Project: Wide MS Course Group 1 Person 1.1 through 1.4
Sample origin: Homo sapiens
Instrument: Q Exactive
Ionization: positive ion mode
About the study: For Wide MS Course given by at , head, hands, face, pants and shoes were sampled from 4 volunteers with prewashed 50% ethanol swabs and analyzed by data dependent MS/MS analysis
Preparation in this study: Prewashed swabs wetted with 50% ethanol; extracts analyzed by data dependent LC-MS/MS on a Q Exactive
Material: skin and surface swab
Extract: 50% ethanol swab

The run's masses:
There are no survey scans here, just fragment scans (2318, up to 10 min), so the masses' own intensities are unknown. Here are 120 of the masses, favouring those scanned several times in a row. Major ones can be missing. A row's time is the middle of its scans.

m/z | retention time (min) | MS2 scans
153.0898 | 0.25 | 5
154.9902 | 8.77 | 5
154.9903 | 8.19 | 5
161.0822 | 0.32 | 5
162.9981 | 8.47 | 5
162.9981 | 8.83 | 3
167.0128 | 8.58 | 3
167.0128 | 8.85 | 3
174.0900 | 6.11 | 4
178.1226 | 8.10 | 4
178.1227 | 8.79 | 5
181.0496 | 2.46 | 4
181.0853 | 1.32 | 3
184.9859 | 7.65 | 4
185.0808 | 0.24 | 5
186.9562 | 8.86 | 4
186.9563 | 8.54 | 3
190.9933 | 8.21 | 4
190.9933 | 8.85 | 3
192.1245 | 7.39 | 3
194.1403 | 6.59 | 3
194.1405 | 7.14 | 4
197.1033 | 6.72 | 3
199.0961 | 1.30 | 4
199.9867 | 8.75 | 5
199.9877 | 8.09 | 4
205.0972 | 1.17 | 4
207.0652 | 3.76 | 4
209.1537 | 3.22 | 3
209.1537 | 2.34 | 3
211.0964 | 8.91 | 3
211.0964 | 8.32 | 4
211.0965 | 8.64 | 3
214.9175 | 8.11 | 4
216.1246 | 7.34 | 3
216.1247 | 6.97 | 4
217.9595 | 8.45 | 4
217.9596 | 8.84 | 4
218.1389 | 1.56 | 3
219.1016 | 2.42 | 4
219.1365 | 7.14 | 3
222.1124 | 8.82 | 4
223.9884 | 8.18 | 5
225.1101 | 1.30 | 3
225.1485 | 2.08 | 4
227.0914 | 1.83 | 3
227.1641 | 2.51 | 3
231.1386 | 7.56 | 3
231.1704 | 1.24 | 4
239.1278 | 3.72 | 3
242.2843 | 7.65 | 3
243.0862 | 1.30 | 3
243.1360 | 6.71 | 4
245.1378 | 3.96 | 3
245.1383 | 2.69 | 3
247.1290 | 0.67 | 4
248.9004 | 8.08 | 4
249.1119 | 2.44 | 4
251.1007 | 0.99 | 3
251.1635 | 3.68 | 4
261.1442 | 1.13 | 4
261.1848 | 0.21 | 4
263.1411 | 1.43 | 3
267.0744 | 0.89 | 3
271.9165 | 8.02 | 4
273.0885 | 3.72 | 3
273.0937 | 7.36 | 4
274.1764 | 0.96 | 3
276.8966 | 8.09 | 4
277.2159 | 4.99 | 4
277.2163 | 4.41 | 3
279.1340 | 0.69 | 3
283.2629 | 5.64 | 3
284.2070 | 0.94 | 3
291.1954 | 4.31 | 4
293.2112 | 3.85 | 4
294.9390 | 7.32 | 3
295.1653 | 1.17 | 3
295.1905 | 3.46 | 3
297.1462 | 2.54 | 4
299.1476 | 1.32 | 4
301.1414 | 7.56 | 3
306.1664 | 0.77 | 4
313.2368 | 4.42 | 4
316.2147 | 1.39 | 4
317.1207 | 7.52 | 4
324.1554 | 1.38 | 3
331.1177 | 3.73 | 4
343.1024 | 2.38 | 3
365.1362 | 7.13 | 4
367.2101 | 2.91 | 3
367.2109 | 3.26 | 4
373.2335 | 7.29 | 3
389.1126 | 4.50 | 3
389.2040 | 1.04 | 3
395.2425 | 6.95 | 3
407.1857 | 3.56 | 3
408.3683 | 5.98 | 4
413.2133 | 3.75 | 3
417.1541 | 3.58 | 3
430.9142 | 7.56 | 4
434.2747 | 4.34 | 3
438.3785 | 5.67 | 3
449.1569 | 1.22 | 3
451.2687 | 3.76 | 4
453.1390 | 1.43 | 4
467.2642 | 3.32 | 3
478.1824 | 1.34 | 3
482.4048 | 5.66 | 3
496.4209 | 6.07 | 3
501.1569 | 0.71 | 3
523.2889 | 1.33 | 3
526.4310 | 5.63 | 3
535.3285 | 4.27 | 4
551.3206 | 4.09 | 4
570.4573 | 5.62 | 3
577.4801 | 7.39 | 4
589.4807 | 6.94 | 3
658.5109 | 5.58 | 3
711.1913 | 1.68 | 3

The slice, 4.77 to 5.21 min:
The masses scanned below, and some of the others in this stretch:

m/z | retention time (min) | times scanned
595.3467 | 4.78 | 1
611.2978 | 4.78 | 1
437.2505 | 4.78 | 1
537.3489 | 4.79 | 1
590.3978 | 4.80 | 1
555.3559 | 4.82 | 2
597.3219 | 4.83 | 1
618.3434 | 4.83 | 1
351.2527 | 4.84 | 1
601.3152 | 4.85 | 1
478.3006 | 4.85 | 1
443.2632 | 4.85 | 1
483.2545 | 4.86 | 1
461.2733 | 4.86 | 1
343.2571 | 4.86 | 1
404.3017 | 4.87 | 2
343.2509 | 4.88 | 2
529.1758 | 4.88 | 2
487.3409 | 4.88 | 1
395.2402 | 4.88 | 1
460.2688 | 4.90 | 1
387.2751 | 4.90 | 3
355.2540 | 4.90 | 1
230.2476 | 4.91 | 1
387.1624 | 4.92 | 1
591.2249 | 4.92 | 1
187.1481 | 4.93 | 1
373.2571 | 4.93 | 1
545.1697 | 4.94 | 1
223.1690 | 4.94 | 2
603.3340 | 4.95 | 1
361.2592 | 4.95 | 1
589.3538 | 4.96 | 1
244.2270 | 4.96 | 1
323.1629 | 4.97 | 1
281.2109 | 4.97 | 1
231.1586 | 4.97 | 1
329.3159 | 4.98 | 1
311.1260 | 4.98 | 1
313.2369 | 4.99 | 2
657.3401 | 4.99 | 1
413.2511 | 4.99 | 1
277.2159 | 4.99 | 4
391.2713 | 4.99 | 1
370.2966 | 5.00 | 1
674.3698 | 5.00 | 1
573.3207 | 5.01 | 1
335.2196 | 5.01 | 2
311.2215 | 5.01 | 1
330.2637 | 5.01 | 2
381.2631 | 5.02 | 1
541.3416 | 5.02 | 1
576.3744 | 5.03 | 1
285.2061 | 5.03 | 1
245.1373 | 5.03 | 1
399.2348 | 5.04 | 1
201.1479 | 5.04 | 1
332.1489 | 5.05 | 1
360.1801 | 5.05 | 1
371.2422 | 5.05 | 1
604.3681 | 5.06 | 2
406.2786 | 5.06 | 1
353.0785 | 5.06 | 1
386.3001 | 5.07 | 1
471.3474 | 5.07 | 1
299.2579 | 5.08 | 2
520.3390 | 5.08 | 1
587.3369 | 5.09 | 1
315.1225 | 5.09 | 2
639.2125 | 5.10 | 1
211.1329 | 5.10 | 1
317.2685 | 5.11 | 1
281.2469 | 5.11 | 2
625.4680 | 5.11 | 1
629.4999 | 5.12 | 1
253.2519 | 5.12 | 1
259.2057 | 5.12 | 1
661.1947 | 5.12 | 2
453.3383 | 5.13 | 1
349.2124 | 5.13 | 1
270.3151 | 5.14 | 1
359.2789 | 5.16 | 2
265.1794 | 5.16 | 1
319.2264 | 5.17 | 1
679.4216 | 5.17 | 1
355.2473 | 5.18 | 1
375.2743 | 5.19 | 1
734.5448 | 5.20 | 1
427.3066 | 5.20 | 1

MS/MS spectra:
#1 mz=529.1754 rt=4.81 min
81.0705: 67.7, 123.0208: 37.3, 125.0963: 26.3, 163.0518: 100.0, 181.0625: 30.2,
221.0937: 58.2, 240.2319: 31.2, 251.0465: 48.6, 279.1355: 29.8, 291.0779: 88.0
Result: Small ions: 125.0963 C8H13O+, 81.0705 C6H9+.

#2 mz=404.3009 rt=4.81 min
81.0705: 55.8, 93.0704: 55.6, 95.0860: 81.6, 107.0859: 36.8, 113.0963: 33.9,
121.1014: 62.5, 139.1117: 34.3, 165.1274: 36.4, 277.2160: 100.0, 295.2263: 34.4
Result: A weak lead: MG 18:2;O2, C21H38O6, [M+NH4]+. Estimated probability 0.51.
Fragment ions:
- 81.0705 = C6H9+
- 93.0704 = C7H9+
- 95.0860 = C7H11+
- 107.0859 = C8H11+
- 113.0963 = C7H13O+
- 121.1014 = C9H13+
- 139.1117 = C9H15O+
- 165.1274 = C11H17O+
- 277.2160 = C18H29O2+
- 295.2263 = C18H31O3+

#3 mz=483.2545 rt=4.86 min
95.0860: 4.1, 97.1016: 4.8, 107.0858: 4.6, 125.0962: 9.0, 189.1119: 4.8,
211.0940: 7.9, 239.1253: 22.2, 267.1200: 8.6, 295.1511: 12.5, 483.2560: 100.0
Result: Tentative composition C23H40NaO9+. Estimated probability 0.59.
Fragment ions:
- 95.0860 = C7H11+
- 97.1016 = C7H13+
- 107.0858 = C8H11+
- 125.0962 = C8H13O+
- 189.1119 = C9H17O4+
- 211.0940 = C9H16NaO4+
- 239.1253 = C11H20NaO4+
- 267.1200 = C12H20NaO5+
- 295.1511 = C14H24NaO5+
- 483.2560 = C23H40NaO9+ (precursor)

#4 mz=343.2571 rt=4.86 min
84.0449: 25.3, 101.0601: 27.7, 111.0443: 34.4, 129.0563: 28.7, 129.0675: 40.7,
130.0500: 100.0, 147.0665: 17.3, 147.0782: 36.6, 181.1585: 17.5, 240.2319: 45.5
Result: C18H35N2O4+; most likely C18H34N2O4 as [M+H]+. No structure assigned. Estimated probability 0.73.
Fragment ions:
- 84.0449 = C4H6NO+
- 101.0601 = C5H9O2+
- 111.0443 = C6H7O2+
- 130.0500 = C5H8NO3+
- 181.1585 = C12H21O+
- 240.2319 = C15H30NO+

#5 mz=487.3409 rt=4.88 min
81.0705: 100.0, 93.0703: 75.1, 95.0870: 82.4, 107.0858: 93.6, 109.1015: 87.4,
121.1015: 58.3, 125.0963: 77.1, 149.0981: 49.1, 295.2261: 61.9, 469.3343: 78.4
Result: Tentative composition C30H47O5+. This scan alone may not settle the call. Estimated probability 0.75.
Fragment ions:
- 81.0705 = C6H9+
- 93.0703 = C7H9+
- 107.0858 = C8H11+
- 109.1015 = C8H13+
- 121.1015 = C9H13+
- 125.0963 = C8H13O+
- 295.2261 = C18H31O3+

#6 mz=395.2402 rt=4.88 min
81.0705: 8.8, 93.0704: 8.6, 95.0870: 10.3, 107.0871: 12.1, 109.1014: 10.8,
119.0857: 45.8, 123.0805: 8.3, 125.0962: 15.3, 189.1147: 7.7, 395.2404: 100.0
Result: C20H36NaO6+; most likely C20H36O6 as [M+Na]+. No structure assigned. Another ion of the same compound would help confirm this. Estimated probability 0.88.
Fragment ions:
- 81.0705 = C6H9+
- 93.0704 = C7H9+
- 109.1014 = C8H13+
- 119.0857 = C9H11+
- 123.0805 = C8H11O+
- 125.0962 = C8H13O+
- 395.2404 = C20H36NaO6+ (precursor)

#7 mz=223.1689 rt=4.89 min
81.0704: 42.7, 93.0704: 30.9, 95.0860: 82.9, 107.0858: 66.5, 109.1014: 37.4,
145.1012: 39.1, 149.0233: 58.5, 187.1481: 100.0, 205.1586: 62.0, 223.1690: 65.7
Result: C14H23O2+; most likely C14H22O2 as [M+H]+. No structure assigned. Estimated probability 0.75.
Fragment ions:
- 81.0704 = C6H9+
- 93.0704 = C7H9+
- 95.0860 = C7H11+
- 107.0858 = C8H11+
- 109.1014 = C8H13+
- 145.1012 = C11H13+
- 187.1481 = C14H19+ (2 H2O lost)
- 205.1586 = C14H21O+ (H2O lost)
- 223.1690 = C14H23O2+ (precursor)

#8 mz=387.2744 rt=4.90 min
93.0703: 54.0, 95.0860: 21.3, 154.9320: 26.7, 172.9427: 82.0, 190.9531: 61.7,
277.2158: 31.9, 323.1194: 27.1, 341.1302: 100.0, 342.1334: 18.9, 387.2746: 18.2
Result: Comes out with scan 2, and the two masses fit one molecule, C21H38O6, as [M+NH4]+ there and [M+H]+ here. That would make the ion C21H39O6+.

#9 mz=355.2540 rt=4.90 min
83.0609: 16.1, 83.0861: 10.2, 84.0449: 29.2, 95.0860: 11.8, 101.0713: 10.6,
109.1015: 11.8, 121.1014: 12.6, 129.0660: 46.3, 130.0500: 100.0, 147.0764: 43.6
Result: Small ions: 147.0764 C5H11N2O3+, 130.0500 C5H8NO3+, 129.0660 C5H9N2O2+, 121.1014 C9H13+, 109.1015 C8H13+, 101.0713 C4H9N2O+, 95.0860 C7H11+, 84.0449 C4H6NO+, 83.0861 C6H11+, 83.0609 C4H7N2+. Commonly read as 84.0449 (glutamate or glutamine fragment), though other structures fit.

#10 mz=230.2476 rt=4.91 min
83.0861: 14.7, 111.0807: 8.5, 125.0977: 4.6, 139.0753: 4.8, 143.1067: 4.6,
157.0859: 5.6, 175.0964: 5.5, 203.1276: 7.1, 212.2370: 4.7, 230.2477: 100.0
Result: C14H32NO+; most likely C14H31NO as [M+H]+. No structure assigned.

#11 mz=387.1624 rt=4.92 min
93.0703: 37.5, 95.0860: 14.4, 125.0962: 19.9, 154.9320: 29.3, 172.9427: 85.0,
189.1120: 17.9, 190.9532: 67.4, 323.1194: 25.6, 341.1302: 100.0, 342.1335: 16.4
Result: Small ions: 125.0962 C8H13O+, 95.0860 C7H11+, 93.0703 C7H9+.

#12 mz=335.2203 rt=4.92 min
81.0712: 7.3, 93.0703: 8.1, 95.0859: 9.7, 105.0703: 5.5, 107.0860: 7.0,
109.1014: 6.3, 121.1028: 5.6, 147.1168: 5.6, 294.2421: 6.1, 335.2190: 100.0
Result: C18H32NaO4+; most likely C18H32O4 as [M+Na]+. No structure assigned. This scan alone may not settle the call. Estimated probability 0.72.
Fragment ions:
- 93.0703 = C7H9+
- 95.0859 = C7H11+
- 105.0703 = C8H9+
- 107.0860 = C8H11+
- 109.1014 = C8H13+
- 147.1168 = C11H15+
- 335.2190 = C18H32NaO4+ (precursor)

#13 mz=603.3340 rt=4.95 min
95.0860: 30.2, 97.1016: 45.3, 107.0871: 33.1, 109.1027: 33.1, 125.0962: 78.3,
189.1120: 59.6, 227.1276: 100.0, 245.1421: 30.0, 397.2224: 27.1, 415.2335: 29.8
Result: Tentative composition C30H51O12+.
Fragment ions:
- 95.0860 = C7H11+
- 97.1016 = C7H13+
- 125.0962 = C8H13O+
- 189.1120 = C9H17O4+
- 227.1276 = C12H19O4+
- 397.2224 = C21H33O7+
- 415.2335 = C21H35O8+

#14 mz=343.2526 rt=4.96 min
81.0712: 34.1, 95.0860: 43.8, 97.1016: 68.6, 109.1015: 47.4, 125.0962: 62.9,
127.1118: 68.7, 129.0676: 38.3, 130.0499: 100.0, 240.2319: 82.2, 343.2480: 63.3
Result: Small ions: 130.0499 C5H8NO3+, 127.1118 C8H15O+, 125.0962 C8H13O+, 109.1015 C8H13+, 97.1016 C7H13+, 95.0860 C7H11+.

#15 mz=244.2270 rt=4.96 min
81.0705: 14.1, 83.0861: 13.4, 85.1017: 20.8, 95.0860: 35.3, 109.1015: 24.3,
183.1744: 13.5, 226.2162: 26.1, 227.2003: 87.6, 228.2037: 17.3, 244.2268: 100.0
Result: Tentatively N-lauroylethanolamine, CCCCCCCCCCCC(=O)NCCO or a related isomer (C14H29NO2, [M+H]+). Estimated probability 0.52.
Fragment ions:
- 81.0705 = C6H9+
- 83.0861 = C6H11+
- 85.1017 = C6H13+
- 95.0860 = C7H11+
- 109.1015 = C8H13+
- 183.1744 = C12H23O+ (C2H7NO lost)
- 226.2162 = C14H28NO+ (H2O lost)
- 227.2003 = C14H27O2+ (NH3 lost)
- 244.2268 = C14H30NO2+ (precursor)

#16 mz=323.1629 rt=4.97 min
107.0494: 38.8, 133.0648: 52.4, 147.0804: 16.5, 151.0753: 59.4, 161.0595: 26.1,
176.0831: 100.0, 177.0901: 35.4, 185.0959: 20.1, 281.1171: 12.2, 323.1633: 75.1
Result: Neutral losses: C3H6 to 281.1171. Small ions: 107.0494 C7H7O+. Ranked ion formulas (unconfirmed): C21H23O3+ 0.47.

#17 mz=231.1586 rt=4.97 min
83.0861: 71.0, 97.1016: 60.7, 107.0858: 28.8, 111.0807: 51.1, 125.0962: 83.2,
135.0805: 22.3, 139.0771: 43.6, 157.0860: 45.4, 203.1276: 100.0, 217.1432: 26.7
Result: C12H23O4+; most likely C12H22O4 as [M+H]+. No structure assigned. Estimated probability 0.97.
Fragment ions:
- 83.0861 = C6H11+
- 97.1016 = C7H13+
- 107.0858 = C8H11+
- 111.0807 = C7H11O+
- 125.0962 = C8H13O+
- 135.0805 = C9H11O+
- 157.0860 = C8H13O3+ (C4H10O lost)
- 203.1276 = C10H19O4+ (C2H4 lost)
- 217.1432 = C11H21O4+ (CH2 lost)
Chance of each structure for C12H22O4 [M+H]+:
- Diethyl suberate, CCOC(=O)CCCCCCC(=O)OCC, p=0.44
- Dodecanedioic acid, O=C(O)CCCCCCCCCCC(=O)O, p=0.04
- something else, p=0.52

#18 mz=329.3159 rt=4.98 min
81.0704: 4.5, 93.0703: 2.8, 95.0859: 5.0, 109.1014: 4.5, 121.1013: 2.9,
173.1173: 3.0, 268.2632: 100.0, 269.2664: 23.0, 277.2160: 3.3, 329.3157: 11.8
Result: [M+H]+ of C19H40N2O2; probably N,N-dimethyl-3-(tetradecanoylamino)propan-1-amine oxide, CCCCCCCCCCCCCC(=O)NCCC[N+](C)(C)[O-] or a near isomer. Estimated probability 0.71.
Fragment ions:
- 81.0704 = C6H9+
- 95.0859 = C7H11+
- 109.1014 = C8H13+
- 268.2632 = C17H34NO+ (C2H7NO lost)
- 329.3157 = C19H41N2O2+ (precursor)

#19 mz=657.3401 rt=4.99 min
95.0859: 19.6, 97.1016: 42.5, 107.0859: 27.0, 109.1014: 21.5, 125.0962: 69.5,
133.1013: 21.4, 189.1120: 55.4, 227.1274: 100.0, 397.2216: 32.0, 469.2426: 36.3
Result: Small ions: 133.1013 C10H13+, 125.0962 C8H13O+, 109.1014 C8H13+, 107.0859 C8H11+, 97.1016 C7H13+, 95.0859 C7H11+.

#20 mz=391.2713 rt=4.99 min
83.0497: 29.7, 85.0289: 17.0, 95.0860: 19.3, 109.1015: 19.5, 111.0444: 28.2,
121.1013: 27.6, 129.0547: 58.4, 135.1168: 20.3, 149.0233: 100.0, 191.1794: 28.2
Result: Small ions: 135.1168 C10H15+, 129.0547 C6H9O3+, 121.1013 C9H13+, 111.0444 C6H7O2+, 109.1015 C8H13+, 95.0860 C7H11+, 85.0289 C4H5O2+, 83.0497 C5H7O+.

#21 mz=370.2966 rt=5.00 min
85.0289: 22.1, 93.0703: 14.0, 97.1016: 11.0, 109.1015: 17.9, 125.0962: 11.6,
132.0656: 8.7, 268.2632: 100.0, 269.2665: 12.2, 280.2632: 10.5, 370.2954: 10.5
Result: Tentative composition C21H40NO4+. Estimated probability 0.78.
Fragment ions:
- 85.0289 = C4H5O2+
- 93.0703 = C7H9+
- 97.1016 = C7H13+
- 109.1015 = C8H13+
- 125.0962 = C8H13O+
- 132.0656 = C5H10NO3+
- 268.2632 = C17H34NO+
- 280.2632 = C18H34NO+ (C3H6O3 lost)
- 370.2954 = C21H40NO4+ (precursor)

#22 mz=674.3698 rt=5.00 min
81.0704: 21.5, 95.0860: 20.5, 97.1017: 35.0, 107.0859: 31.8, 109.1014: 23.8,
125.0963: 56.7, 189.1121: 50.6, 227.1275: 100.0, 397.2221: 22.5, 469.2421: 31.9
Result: Small ions: 125.0963 C8H13O+, 109.1014 C8H13+, 107.0859 C8H11+, 97.1017 C7H13+, 95.0860 C7H11+, 81.0704 C6H9+.

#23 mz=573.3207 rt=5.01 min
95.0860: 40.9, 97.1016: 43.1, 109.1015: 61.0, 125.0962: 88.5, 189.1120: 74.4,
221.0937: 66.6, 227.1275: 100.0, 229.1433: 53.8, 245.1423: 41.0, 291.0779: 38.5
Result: Small ions: 125.0962 C8H13O+, 109.1015 C8H13+, 97.1016 C7H13+, 95.0860 C7H11+.

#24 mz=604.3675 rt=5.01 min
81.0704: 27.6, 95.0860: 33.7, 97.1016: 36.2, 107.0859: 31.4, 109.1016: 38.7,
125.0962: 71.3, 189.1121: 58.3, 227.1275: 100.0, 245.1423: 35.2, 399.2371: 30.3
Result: Tentative composition C30H54NO11+. Estimated probability 0.75.
Fragment ions:
- 81.0704 = C6H9+
- 95.0860 = C7H11+
- 97.1016 = C7H13+
- 107.0859 = C8H11+
- 109.1016 = C8H13+
- 125.0962 = C8H13O+
- 189.1121 = C9H17O4+
- 227.1275 = C12H19O4+
- 245.1423 = C15H19NO2+•
- 399.2371 = C21H35O7+

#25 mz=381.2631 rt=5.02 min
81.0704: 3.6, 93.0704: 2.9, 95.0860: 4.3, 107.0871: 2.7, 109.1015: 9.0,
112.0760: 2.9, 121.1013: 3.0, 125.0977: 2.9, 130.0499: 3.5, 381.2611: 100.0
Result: Small ions: 130.0499 C5H8NO3+, 121.1013 C9H13+, 112.0760 C6H10NO+, 109.1015 C8H13+, 95.0860 C7H11+, 93.0704 C7H9+, 81.0704 C6H9+.

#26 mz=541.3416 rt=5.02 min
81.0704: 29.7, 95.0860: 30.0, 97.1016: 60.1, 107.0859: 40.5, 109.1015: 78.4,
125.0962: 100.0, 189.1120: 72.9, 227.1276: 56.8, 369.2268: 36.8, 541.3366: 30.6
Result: Small ions: 125.0962 C8H13O+, 109.1015 C8H13+, 107.0859 C8H11+, 97.1016 C7H13+, 95.0860 C7H11+, 81.0704 C6H9+.

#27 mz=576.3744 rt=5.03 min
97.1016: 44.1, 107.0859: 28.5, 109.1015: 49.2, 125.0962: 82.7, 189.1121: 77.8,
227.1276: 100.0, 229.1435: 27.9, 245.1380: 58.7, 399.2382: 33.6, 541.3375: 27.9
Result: Tentative composition C29H54NO10+.
Fragment ions:
- 97.1016 = C7H13+
- 107.0859 = C8H11+
- 109.1015 = C8H13+
- 125.0962 = C8H13O+
- 189.1121 = C9H17O4+
- 227.1276 = C12H19O4+
- 229.1435 = C12H21O4+
- 245.1380 = C12H21O5+
- 399.2382 = C21H35O7+
- 541.3375 = C29H49O9+ (H2O + NH3 lost)

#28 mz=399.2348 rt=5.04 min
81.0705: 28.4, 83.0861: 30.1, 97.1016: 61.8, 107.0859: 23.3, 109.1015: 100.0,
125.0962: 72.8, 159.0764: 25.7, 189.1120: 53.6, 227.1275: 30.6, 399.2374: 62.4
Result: C21H35O7+; most likely C21H34O7 as [M+H]+. No structure assigned. Estimated probability 0.72.
Fragment ions:
- 81.0705 = C6H9+
- 83.0861 = C6H11+
- 97.1016 = C7H13+
- 107.0859 = C8H11+
- 109.1015 = C8H13+
- 125.0962 = C8H13O+
- 189.1120 = C9H17O4+
- 227.1275 = C12H19O4+
- 399.2374 = C21H35O7+ (precursor)

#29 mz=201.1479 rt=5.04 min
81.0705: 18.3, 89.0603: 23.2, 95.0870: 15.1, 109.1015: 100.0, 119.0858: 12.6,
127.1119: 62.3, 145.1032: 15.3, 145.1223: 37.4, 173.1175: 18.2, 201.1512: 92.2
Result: Neutral losses: C2H4 to 173.1175. Small ions: 173.1175 C9H17O3+, 127.1119 C8H15O+, 109.1015 C8H13+, 89.0603 C4H9O2+, 81.0705 C6H9+. Commonly read as 89.0603 (polyethylene glycol unit), though other structures fit. Ranked ion formulas (unconfirmed): C11H21O3+ 0.49.

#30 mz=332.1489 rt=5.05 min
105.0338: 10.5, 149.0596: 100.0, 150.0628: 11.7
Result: Diethylene glycol dibenzoate, O=C(OCCOCCOC(=O)c1ccccc1)c1ccccc1; C18H18O5, [M+NH4]+. No standard was run. Estimated probability 0.97. Class: Benzene and substituted derivatives.
Fragment ions:
- 105.0338 = C7H5O+ benzoyl
- 149.0596 = C9H9O2+ (piece *CCOC(=O)c1ccccc1)
Chance of each structure for C18H18O5 [M+NH4]+:
- Diethylene glycol dibenzoate, O=C(OCCOCCOC(=O)c1ccccc1)c1ccccc1, p=0.97
- something else, p=0.03

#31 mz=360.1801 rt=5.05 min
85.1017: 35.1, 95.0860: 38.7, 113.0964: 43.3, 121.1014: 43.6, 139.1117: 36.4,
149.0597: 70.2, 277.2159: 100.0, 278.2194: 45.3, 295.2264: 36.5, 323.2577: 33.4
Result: C20H26NO5+; most likely C20H22O5 as [M+NH4]+. No structure assigned. This scan alone may not settle the call. Estimated probability 0.70.
Fragment ions:
- 85.1017 = C6H13+
- 95.0860 = C7H11+
- 113.0964 = C7H13O+
- 121.1014 = C9H13+
- 139.1117 = C9H15O+
- 149.0597 = C9H9O2+

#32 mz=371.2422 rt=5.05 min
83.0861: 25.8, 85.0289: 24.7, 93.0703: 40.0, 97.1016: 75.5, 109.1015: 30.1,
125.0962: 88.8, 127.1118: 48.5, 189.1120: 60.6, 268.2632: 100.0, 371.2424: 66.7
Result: C20H35O6+; most likely C20H34O6 as [M+H]+. No structure assigned. Estimated probability 0.82.
Fragment ions:
- 83.0861 = C6H11+
- 85.0289 = C4H5O2+
- 93.0703 = C7H9+
- 97.1016 = C7H13+
- 109.1015 = C8H13+
- 125.0962 = C8H13O+
- 127.1118 = C8H15O+
- 189.1120 = C9H17O4+
- 371.2424 = C20H35O6+ (precursor)

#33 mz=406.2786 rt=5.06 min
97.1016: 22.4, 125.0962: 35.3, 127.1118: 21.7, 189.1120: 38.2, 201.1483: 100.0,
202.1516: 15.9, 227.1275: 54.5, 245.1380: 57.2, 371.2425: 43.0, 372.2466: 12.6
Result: Tentative composition C20H40NO7+.
Fragment ions:
- 97.1016 = C7H13+
- 125.0962 = C8H13O+
- 127.1118 = C8H15O+
- 189.1120 = C9H17O4+
- 201.1483 = C11H21O3+
- 245.1380 = C12H21O5+
- 371.2425 = C20H35O6+ (H2O + NH3 lost)

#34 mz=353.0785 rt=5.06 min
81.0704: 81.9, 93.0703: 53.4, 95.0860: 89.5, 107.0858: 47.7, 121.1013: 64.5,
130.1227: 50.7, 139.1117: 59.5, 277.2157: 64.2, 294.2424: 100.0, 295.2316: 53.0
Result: Elutes with scan 30, and together they fit one molecule, C18H18O5, as [M+NH4]+ there and [M+K]+ here. The ion is then C18H18KO5+.
Fragment ions:
- 81.0704 = C6H9+
- 93.0703 = C7H9+
- 95.0860 = C7H11+
- 107.0858 = C8H11+
- 121.1013 = C9H13+

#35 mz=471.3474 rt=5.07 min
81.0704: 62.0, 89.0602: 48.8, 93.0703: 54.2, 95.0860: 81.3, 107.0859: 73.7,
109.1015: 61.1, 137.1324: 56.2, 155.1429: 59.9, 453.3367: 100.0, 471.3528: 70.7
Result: Neutral losses: H2O to 453.3367. Small ions: 137.1324 C10H17+, 109.1015 C8H13+, 107.0859 C8H11+, 95.0860 C7H11+, 93.0703 C7H9+, 89.0602 C4H9O2+, 81.0704 C6H9+. Commonly read as 89.0602 (polyethylene glycol unit), though other structures fit. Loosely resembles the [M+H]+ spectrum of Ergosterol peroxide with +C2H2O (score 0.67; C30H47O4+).

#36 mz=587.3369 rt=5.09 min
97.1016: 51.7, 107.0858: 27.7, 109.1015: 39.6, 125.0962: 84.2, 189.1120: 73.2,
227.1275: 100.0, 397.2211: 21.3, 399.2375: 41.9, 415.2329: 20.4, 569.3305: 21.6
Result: Small ions: 125.0962 C8H13O+, 109.1015 C8H13+, 107.0858 C8H11+, 97.1016 C7H13+.

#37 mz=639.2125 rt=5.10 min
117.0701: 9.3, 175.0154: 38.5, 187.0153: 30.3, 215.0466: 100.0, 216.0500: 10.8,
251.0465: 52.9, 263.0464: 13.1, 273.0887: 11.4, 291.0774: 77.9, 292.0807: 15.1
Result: Small ions: 117.0701 C9H9+.

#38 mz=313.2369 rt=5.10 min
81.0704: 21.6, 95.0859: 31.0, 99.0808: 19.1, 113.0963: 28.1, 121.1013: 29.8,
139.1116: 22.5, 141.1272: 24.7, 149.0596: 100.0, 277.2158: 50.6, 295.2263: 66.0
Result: Elutes with scan 12, and together they fit one molecule, C18H32O4, as [M+Na]+ there and [M+H]+ here. The ion is then C18H33O4+.
Fragment ions:
- 81.0704 = C6H9+
- 95.0859 = C7H11+
- 99.0808 = C6H11O+
- 113.0963 = C7H13O+
- 121.1013 = C9H13+
- 139.1116 = C9H15O+
- 141.1272 = C9H17O+
- 149.0596 = C9H9O2+
- 277.2158 = C18H29O2+ (2 H2O lost)
- 295.2263 = C18H31O3+ (H2O lost)

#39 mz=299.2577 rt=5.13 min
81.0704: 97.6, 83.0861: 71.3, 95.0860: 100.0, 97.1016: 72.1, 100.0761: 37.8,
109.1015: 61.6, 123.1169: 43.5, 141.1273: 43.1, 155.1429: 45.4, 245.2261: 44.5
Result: The ion is C18H35O3+. Estimated probability 1.00.
Fragment ions:
- 81.0704 = C6H9+
- 83.0861 = C6H11+
- 95.0860 = C7H11+
- 97.1016 = C7H13+
- 109.1015 = C8H13+
- 123.1169 = C9H15+
- 141.1273 = C9H17O+
- 155.1429 = C10H19O+
- 245.2261 = C18H29+ (3 H2O lost)

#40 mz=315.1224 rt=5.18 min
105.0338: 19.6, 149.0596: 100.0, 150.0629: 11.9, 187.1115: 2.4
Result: [M+H]+ of C18H18O5; best candidate, uncertain: Diethylene glycol dibenzoate, O=C(OCCOCCOC(=O)c1ccccc1)c1ccccc1. Estimated probability 0.52.
Fragment ions:
- 105.0338 = C7H5O+
- 149.0596 = C9H9O2+
Chance of each structure for C18H18O5 [M+H]+:
- Diethylene glycol dibenzoate, O=C(OCCOCCOC(=O)c1ccccc1)c1ccccc1, p=0.52
- something else, p=0.48

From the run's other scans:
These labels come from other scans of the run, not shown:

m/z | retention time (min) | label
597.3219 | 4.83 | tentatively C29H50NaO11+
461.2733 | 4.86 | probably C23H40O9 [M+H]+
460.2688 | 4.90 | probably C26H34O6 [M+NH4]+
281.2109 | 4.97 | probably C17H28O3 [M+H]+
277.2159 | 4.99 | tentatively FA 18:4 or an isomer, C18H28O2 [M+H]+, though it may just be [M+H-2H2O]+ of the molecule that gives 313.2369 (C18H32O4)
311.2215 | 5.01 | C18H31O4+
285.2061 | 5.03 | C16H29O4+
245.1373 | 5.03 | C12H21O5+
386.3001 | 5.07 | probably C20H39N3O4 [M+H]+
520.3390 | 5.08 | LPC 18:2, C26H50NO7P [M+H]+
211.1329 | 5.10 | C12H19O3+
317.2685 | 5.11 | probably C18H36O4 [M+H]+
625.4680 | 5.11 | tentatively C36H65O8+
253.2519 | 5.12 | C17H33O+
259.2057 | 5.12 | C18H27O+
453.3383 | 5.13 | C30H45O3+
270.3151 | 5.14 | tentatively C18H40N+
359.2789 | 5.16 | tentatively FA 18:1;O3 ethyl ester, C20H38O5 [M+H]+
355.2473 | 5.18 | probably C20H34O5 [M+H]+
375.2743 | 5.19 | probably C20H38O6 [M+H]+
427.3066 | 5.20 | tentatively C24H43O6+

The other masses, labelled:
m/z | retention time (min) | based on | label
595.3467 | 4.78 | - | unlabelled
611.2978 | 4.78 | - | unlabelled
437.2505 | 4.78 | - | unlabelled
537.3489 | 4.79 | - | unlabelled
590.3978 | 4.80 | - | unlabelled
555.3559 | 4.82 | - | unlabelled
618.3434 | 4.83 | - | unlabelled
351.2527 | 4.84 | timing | probably [M+H-2H2O]+ of the molecule that gives 404.3017 (tentatively MG 18:2;O2)
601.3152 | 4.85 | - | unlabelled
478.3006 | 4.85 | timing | probably [M+NH4]+ of the molecule that gives 461.2733 (C23H40O9)
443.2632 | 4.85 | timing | probably [M+H-H2O]+ of the molecule that gives 461.2733 (C23H40O9)
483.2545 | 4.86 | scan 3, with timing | probably [M+Na]+ of the molecule that gives 461.2733 (C23H40O9)
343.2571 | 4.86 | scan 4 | probably C18H34N2O4 [M+H]+
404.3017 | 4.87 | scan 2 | tentatively MG 18:2;O2, C21H38O6 [M+NH4]+
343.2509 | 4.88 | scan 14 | unlabelled
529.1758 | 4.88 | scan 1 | unlabelled
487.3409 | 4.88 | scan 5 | tentatively C30H47O5+
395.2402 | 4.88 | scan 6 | probably C20H36O6 [M+Na]+
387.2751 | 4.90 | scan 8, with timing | probably [M+H]+ of the molecule that gives 404.3017 (tentatively MG 18:2;O2)
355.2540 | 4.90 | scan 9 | unlabelled
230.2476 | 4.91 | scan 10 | probably C14H31NO [M+H]+
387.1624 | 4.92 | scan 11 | unlabelled
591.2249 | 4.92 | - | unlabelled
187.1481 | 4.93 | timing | probably [M+H-2H2O]+ of the molecule that gives 223.1690 (C14H22O2)
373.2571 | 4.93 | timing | probably [M+H]+ of the molecule that gives 395.2402 (C20H36O6)
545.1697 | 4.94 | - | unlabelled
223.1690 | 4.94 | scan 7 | probably C14H22O2 [M+H]+
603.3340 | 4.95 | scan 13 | tentatively C30H51O12+
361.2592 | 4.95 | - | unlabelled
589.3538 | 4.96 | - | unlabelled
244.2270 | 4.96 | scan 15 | tentatively N-lauroylethanolamine or an isomer, C14H29NO2 [M+H]+
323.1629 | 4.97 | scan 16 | unlabelled
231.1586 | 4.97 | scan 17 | probably C12H22O4 [M+H]+
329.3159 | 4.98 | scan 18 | likely N,N-dimethyl-3-(tetradecanoylamino)propan-1-amine oxide or an isomer, C19H40N2O2 [M+H]+, usually a lab contaminant
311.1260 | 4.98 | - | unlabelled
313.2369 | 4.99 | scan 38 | probably C18H32O4 [M+H]+
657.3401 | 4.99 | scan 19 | unlabelled
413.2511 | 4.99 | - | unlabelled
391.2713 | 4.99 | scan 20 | unlabelled
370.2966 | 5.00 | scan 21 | tentatively C21H40NO4+
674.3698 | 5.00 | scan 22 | unlabelled
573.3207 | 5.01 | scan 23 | unlabelled
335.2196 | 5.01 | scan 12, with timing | probably [M+Na]+ of the molecule that gives 313.2369 (C18H32O4)
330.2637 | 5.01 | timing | probably [M+NH4]+ of the molecule that gives 313.2369 (C18H32O4)
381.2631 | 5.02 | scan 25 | unlabelled
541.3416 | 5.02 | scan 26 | unlabelled
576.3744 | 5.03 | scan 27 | tentatively C29H54NO10+
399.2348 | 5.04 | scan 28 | probably C21H34O7 [M+H]+
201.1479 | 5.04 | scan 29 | unlabelled
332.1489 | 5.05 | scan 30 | Diethylene glycol dibenzoate, C18H18O5 [M+NH4]+, usually a lab contaminant
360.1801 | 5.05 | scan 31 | probably C20H22O5 [M+NH4]+
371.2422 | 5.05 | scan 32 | probably C20H34O6 [M+H]+
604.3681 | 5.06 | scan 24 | tentatively C30H54NO11+
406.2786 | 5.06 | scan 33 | tentatively C20H40NO7+
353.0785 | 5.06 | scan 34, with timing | probably [M+K]+ of the molecule that gives 332.1489 (Diethylene glycol dibenzoate), usually a lab contaminant
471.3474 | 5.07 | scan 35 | unlabelled
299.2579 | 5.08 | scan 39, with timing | probably [M+H-H2O]+ of the molecule that gives 317.2685 (C18H36O4)
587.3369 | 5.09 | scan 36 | unlabelled
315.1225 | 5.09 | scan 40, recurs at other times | tentatively Diethylene glycol dibenzoate, C18H18O5 [M+H]+, usually a lab contaminant (perhaps background, or a peak's tail)
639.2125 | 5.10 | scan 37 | unlabelled
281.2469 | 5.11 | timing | probably [M+H-2H2O]+ of the molecule that gives 317.2685 (C18H36O4)
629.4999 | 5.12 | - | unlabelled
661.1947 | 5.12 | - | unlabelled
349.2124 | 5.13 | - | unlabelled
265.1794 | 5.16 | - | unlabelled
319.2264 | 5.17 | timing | probably [M+H-2H2O]+ of the molecule that gives 355.2473 (C20H34O5)
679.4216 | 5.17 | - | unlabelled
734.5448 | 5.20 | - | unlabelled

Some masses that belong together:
- At 4.86 min, 4 masses probably come from one molecule, C23H40O9: 461.2733 [M+H]+, 483.2545 [M+Na]+, 478.3006 [M+NH4]+ and 443.2632 [M+H-H2O]+.
- At 4.87 min, 3 masses probably come from one molecule, tentatively MG 18:2;O2 (C21H38O6): 404.3017 [M+NH4]+, 387.2751 [M+H]+ and 351.2527 [M+H-2H2O]+.
- At 4.88 min, 2 masses probably come from one molecule, C20H36O6: 395.2402 [M+Na]+ and 373.2571 [M+H]+.
- At 4.94 min, 2 masses probably come from one molecule, C14H22O2: 223.1690 [M+H]+ and 187.1481 [M+H-2H2O]+.
- At 4.99 min, 3 masses probably come from one molecule, C18H32O4: 313.2369 [M+H]+, 335.2196 [M+Na]+ and 330.2637 [M+NH4]+.
- At 5.05 min, 2 masses probably come from one molecule, Diethylene glycol dibenzoate (C18H18O5), usually a lab contaminant: 332.1489 [M+NH4]+ and 353.0785 [M+K]+.
- At 5.11 min, 3 masses probably come from one molecule, C18H36O4: 317.2685 [M+H]+, 299.2579 [M+H-H2O]+ and 281.2469 [M+H-2H2O]+.
- At 5.18 min, 2 masses probably come from one molecule, C20H34O5: 355.2473 [M+H]+ and 319.2264 [M+H-2H2O]+.